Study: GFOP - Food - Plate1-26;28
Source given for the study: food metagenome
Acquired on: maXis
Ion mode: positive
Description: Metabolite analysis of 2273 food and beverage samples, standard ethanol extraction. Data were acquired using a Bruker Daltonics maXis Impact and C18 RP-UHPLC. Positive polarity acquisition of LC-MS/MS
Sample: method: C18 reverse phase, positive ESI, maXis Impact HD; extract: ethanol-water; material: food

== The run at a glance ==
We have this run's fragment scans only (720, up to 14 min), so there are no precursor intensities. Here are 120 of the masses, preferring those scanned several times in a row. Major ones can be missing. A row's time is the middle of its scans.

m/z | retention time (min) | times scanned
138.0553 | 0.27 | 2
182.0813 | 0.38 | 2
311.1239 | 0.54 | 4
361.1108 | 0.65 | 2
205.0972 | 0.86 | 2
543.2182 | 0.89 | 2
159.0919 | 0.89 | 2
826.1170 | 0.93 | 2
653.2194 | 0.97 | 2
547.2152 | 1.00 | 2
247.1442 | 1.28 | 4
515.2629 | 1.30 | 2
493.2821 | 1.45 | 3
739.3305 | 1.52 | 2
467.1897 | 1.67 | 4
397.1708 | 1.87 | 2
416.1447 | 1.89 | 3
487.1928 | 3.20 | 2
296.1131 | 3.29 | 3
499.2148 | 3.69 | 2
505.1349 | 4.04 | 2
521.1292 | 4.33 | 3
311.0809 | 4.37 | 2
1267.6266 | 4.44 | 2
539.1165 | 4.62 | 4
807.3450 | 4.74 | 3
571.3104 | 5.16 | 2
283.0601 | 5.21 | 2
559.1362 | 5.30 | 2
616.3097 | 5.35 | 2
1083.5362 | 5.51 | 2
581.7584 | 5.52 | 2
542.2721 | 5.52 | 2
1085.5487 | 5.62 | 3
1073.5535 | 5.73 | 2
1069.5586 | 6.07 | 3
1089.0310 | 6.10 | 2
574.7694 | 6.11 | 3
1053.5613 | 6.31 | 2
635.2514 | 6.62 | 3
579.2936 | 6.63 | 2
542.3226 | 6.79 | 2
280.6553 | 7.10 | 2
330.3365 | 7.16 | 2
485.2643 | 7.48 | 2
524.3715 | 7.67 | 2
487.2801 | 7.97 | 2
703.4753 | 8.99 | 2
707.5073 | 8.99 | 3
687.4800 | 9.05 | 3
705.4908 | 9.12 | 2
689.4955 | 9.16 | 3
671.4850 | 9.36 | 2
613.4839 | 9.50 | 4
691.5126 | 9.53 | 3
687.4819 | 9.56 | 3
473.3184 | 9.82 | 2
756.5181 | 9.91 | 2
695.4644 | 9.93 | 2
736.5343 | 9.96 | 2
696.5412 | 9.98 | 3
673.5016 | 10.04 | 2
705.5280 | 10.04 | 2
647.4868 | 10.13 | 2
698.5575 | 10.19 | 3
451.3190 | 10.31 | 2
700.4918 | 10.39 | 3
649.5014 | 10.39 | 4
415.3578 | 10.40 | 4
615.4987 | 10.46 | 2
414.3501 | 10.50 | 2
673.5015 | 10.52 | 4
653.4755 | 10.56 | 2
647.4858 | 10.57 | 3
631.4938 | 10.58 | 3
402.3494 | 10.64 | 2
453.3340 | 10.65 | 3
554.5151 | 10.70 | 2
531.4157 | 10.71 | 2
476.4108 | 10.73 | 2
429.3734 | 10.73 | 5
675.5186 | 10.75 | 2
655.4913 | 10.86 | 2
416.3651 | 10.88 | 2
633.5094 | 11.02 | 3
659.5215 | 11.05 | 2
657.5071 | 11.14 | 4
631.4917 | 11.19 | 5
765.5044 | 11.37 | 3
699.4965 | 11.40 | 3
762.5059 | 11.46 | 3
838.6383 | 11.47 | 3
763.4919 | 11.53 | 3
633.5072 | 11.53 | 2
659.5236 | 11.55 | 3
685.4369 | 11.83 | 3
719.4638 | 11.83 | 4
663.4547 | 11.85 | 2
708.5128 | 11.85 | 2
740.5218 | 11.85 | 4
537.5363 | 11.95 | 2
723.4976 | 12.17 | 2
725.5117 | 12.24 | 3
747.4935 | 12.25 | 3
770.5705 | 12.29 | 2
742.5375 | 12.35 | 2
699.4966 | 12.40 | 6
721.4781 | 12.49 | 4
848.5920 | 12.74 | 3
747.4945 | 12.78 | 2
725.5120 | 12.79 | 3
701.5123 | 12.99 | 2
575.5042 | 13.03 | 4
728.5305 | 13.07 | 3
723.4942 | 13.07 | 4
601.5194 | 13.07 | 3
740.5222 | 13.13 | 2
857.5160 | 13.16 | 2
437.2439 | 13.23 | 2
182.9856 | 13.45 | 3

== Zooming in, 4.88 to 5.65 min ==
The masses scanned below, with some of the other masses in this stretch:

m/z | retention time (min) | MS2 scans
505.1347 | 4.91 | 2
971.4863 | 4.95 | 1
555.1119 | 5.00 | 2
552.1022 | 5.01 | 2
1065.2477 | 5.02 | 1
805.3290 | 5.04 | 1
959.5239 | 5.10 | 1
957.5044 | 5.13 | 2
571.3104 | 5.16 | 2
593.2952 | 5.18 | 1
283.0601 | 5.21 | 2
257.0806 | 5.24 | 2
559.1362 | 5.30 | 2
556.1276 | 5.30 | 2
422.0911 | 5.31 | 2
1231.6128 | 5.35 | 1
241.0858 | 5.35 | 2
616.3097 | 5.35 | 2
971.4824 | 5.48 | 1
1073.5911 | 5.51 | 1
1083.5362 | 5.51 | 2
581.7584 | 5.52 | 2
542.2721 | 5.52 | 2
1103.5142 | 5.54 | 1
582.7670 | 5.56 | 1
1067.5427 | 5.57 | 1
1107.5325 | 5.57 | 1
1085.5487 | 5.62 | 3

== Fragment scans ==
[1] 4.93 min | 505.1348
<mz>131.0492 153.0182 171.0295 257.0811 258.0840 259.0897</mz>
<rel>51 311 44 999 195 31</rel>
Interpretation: Ion formula C24H25O12+; adduct and structure open. Likely class: Flavonoids.

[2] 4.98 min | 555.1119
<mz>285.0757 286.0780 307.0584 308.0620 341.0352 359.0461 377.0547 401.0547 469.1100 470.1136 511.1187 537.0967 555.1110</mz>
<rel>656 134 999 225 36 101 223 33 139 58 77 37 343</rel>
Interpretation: Likely Biochanin A 7-(6-malonylglucoside), COc1ccc(-c2coc3cc(OC4OC(COC(=O)CC(=O)O)C(O)C(O)C4O)cc(O)c3c2=O)cc1 or a close isomer (C25H24O13, [M+Na]+).
Ranked candidates for C25H24O13 [M+Na]+: Biochanin A 7-(6-malonylglucoside), COc1ccc(-c2coc3cc(OC4OC(COC(=O)CC(=O)O)C(O)C(O)C4O)cc(O)c3c2=O)cc1, p=0.07; COc1ccc(-c2cc(=O)c3c(O)cc(OC4OC(COC(=O)CC(=O)O)C(O)C(O)C4O)cc3o2)cc1, p=0.06; not listed, p=0.87

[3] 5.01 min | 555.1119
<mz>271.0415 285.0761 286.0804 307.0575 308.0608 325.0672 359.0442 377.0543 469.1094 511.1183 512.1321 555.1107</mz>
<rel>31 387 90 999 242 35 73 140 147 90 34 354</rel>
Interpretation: Likely Biochanin A 7-(6-malonylglucoside), COc1ccc(-c2coc3cc(OC4OC(COC(=O)CC(=O)O)C(O)C(O)C4O)cc(O)c3c2=O)cc1 or a close isomer (C25H24O13, [M+Na]+).
Ranked candidates for C25H24O13 [M+Na]+: Biochanin A 7-(6-malonylglucoside), COc1ccc(-c2coc3cc(OC4OC(COC(=O)CC(=O)O)C(O)C(O)C4O)cc(O)c3c2=O)cc1, p=0.07; COc1ccc(-c2cc(=O)c3c(O)cc(OC4OC(COC(=O)CC(=O)O)C(O)C(O)C4O)cc3o2)cc1, p=0.06; not listed, p=0.87

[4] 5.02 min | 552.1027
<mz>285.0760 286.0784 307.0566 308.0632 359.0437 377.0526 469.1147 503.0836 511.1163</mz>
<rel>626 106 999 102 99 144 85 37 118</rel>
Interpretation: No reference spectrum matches. Ranked ion formulas (unconfirmed): C25H24NNaO10P+ 0.12.

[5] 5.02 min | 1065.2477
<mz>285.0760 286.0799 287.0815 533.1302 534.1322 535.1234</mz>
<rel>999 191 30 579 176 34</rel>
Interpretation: Best ion formula, uncertain: C50H49O26+. This ion alone may not settle the call.

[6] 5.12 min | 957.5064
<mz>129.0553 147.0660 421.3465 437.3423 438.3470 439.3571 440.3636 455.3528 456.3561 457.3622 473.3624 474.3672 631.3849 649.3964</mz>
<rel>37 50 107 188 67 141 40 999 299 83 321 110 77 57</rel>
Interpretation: Likely formula C48H76O19 ([M+H]+, ion C48H77O19+).

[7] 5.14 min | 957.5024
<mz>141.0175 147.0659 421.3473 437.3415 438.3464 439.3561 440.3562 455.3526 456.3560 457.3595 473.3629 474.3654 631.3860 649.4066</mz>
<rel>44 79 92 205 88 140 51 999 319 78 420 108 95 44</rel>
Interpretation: Likely formula C48H76O19 ([M+H]+, ion C48H77O19+).

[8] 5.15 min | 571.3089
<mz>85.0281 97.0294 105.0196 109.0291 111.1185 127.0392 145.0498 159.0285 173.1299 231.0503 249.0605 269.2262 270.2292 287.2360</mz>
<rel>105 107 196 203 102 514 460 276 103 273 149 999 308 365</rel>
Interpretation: Best ion formula, uncertain: C29H47O11+.

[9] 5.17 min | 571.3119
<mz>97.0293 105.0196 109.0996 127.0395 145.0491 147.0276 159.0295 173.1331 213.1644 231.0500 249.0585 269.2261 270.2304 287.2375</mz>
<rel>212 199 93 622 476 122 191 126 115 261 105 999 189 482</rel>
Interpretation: Best ion formula, uncertain: C29H47O11+.

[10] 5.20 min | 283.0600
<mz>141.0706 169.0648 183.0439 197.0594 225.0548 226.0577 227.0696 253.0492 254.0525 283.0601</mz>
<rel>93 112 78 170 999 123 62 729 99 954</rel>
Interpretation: Likely formula C16H10O5 ([M+H]+, ion C16H11O5+).
Ranked candidates for C16H10O5 [M+H]+: Pseudobaptigenin, O=c1c(-c2ccc3c(c2)OCO3)coc2cc(O)ccc12, p=0.21; Dehydromaackiain, Oc1ccc2c(c1)OCc1c-2oc2cc3c(cc12)OCO3, p=0.06; not listed, p=0.73

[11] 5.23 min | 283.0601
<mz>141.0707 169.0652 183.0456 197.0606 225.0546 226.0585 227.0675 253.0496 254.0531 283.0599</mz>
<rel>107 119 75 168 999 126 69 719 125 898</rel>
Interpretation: Likely formula C16H10O5 ([M+H]+, ion C16H11O5+). Likely class: Isoflavonoids.
Ranked candidates for C16H10O5 [M+H]+: Pseudobaptigenin, O=c1c(-c2ccc3c(c2)OCO3)coc2cc(O)ccc12, p=0.21; Dehydromaackiain, Oc1ccc2c(c1)OCc1c-2oc2cc3c(cc12)OCO3, p=0.06; not listed, p=0.73

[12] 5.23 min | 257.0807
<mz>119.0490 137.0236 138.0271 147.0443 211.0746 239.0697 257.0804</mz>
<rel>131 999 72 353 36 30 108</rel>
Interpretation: Neutral formula C15H12O4 ([M+H]+); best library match isoliquiritigenin, SMILES c1(O)ccc(C=CC(=O)c2ccc(O)cc2O)cc1. Ambiguous: Liquiritigenin (O=C1CC(c2ccc(O)cc2)Oc2cc(O)ccc21) fits too.

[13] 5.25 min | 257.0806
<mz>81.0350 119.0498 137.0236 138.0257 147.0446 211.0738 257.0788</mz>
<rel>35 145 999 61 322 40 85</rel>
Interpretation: [M+H]+, C15H12O4, O=C(C=Cc1ccc(O)cc1)c1ccc(O)cc1O, isoliquiritigenin [level 2] The spectrum does not separate it from Liquiritigenin (O=C1CC(c2ccc(O)cc2)Oc2cc(O)ccc21).

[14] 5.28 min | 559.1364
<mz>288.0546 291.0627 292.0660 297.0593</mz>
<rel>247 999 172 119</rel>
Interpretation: Ion formula C32H24NaO8+; adduct and structure open.

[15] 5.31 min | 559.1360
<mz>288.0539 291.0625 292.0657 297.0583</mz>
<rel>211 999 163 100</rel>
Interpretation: Ion formula C32H24NaO8+; adduct and structure open.

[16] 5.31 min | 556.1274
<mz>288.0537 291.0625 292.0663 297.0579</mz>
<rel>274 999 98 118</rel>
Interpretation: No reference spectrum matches. Ranked ion formulas (unconfirmed): C27H26NO10S+ 0.23.

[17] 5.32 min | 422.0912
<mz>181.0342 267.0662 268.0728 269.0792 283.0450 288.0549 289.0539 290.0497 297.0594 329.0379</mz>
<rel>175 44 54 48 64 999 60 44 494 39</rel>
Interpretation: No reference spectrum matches. Ranked ion formulas (unconfirmed): C19H20NO8S+ 0.36.

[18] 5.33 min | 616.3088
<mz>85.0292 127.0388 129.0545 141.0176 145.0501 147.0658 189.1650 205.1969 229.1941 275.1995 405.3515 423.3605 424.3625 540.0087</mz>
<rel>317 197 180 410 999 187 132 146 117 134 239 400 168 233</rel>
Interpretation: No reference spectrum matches. Formula: undetermined. Fragments with one fitting formula: 147.0658 C6H11O4+, 145.0501 C6H9O4+, 129.0545 C6H9O3+, 127.0388 C6H7O3+, 85.0292 C4H5O2+.

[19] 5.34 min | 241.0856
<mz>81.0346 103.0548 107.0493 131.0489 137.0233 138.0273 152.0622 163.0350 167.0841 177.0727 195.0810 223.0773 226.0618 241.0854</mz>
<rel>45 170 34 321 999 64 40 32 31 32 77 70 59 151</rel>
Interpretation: Neutral formula C15H12O3 ([M+H]+); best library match 7-Hydroxyflavanone, SMILES O=C1CC(c2ccccc2)Oc2cc(O)ccc21. The spectrum does not separate it from 2',4'-Dihydroxychalcone (O=C(C=Cc1ccccc1)c1ccc(O)cc1O).

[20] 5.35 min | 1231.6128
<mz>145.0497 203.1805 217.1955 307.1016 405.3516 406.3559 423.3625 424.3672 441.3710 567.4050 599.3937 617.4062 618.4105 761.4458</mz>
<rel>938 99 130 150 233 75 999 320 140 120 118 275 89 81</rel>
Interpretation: Likely formula C60H94O26 ([M+H]+, ion C60H95O26+).
Ranked candidates for C60H94O26 [M+H]+: CC1=C(OC2OC(CO)C(O)C(O)C2O)C(=O)CC(OC2CC(C)(C)CC3C4=CCC5C6(C)CCC(OC7OC(C(=O)O)C(O)C(O)C7OC7OC(CO)C(O)C(O)C7OC7OC(C)C(O)C(O)C7O)C(C)(CO)C6CCC5(C)C4(C)CCC23C)O1, p=0.18; not listed, p=0.82

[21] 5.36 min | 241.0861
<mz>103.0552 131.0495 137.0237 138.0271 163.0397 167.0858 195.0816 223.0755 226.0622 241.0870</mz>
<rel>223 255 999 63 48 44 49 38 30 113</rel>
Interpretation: C15H12O3, seen as [M+H]+. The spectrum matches 7-Hydroxyflavanone, O=C1CC(c2ccccc2)Oc2cc(O)ccc21 (MSI level 2). The isomer 2',4'-Dihydroxychalcone (O=C(C=Cc1ccccc1)c1ccc(O)cc1O) fits about as well.

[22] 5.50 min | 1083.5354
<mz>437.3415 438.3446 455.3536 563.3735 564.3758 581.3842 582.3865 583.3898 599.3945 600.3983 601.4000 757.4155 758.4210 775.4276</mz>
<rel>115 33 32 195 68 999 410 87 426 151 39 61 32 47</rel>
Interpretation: Best ion formula, uncertain: C54H83O22+. Some main peaks are unassigned, so the spectrum may be mixed.

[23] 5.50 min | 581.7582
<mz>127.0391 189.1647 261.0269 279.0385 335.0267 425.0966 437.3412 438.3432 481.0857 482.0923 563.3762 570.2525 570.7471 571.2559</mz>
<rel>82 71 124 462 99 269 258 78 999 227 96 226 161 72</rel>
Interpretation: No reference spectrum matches. Formula: undetermined. Fragments with one fitting formula: 127.0391 C6H7O3+.

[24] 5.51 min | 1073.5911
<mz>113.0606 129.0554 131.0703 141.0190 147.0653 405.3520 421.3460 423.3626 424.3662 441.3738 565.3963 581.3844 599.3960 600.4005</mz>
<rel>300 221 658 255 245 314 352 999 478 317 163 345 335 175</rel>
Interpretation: Likely formula C54H88O21 ([M+H]+, ion C54H89O21+). Likely class: Prenol lipids.

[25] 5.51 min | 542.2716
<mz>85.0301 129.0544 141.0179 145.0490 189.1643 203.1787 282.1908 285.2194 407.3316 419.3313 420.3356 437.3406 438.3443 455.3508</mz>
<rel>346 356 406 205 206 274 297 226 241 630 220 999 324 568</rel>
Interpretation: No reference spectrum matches. Formula: undetermined.

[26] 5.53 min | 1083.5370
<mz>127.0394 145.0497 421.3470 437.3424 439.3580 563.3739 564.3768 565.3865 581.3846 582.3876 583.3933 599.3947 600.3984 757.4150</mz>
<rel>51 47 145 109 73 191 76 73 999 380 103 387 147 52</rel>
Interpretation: Best ion formula, uncertain: C54H83O22+. Some main peaks are unassigned, so the spectrum may be mixed.

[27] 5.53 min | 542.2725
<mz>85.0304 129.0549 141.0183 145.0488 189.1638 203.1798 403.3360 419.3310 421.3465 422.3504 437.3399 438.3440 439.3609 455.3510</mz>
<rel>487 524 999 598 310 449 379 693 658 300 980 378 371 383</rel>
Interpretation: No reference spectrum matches. Formula: undetermined. Fragments with one fitting formula: 129.0549 C6H9O3+.

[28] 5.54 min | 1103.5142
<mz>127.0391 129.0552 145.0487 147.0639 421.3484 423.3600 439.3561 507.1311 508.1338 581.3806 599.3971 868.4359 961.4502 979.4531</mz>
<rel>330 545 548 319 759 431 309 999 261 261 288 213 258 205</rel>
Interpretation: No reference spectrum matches. Formula: undetermined. Fragments with one fitting formula: 129.0552 C6H9O3+, 127.0391 C6H7O3+.

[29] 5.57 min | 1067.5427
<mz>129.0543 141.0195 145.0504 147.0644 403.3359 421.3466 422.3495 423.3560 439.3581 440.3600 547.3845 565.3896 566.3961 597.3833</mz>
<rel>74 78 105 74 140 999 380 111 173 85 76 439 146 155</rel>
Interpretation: Ion formula C54H83O21+; adduct and structure open.

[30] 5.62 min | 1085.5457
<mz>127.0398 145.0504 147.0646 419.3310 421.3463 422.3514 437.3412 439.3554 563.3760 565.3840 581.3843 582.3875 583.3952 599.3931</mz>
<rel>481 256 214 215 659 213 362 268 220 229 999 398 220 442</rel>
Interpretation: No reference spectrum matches. Formula: undetermined. Fragments with one fitting formula: 127.0398 C6H7O3+.

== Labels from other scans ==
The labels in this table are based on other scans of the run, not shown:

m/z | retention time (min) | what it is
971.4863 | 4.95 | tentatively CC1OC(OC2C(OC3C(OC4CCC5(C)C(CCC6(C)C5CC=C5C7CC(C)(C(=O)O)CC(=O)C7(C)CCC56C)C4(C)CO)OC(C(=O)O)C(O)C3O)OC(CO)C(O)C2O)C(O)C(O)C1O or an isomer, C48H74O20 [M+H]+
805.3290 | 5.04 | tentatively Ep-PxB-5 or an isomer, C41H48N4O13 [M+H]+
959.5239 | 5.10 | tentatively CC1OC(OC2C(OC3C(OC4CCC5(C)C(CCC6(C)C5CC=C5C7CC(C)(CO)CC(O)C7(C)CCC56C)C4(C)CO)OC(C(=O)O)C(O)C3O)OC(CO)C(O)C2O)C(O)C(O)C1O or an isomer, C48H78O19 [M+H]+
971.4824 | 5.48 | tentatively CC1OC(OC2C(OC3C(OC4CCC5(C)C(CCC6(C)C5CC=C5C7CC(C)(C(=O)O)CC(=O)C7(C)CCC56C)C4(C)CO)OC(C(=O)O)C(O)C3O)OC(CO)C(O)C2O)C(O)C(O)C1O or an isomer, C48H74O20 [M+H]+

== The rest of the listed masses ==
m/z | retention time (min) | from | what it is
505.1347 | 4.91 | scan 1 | C24H25O12+
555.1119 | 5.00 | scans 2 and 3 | likely Biochanin A 7-(6-malonylglucoside) or an isomer, C25H24O13 [M+Na]+
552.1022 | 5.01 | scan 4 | unassigned
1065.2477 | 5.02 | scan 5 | tentatively C50H49O26+
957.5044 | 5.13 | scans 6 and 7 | probably C48H76O19 [M+H]+
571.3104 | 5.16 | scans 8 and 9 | tentatively C29H47O11+
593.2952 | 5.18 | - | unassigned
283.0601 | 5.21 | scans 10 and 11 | probably C16H10O5 [M+H]+
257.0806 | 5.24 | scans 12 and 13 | putatively isoliquiritigenin or an isomer, C15H12O4 [M+H]+
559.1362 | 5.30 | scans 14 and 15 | C32H24NaO8+
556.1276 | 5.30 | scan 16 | unassigned
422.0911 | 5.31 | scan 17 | unassigned
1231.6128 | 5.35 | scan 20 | probably C60H94O26 [M+H]+
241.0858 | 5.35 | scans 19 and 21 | putatively 7-Hydroxyflavanone or an isomer, C15H12O3 [M+H]+
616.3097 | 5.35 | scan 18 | unassigned
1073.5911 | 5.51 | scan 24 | probably C54H88O21 [M+H]+
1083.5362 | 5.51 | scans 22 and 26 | tentatively C54H83O22+ (the spectrum may be mixed)
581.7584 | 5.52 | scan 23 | unassigned
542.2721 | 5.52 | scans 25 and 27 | unassigned
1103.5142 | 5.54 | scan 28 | unassigned
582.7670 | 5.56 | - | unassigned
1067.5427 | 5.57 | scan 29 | C54H83O21+
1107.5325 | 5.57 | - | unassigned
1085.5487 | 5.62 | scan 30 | unassigned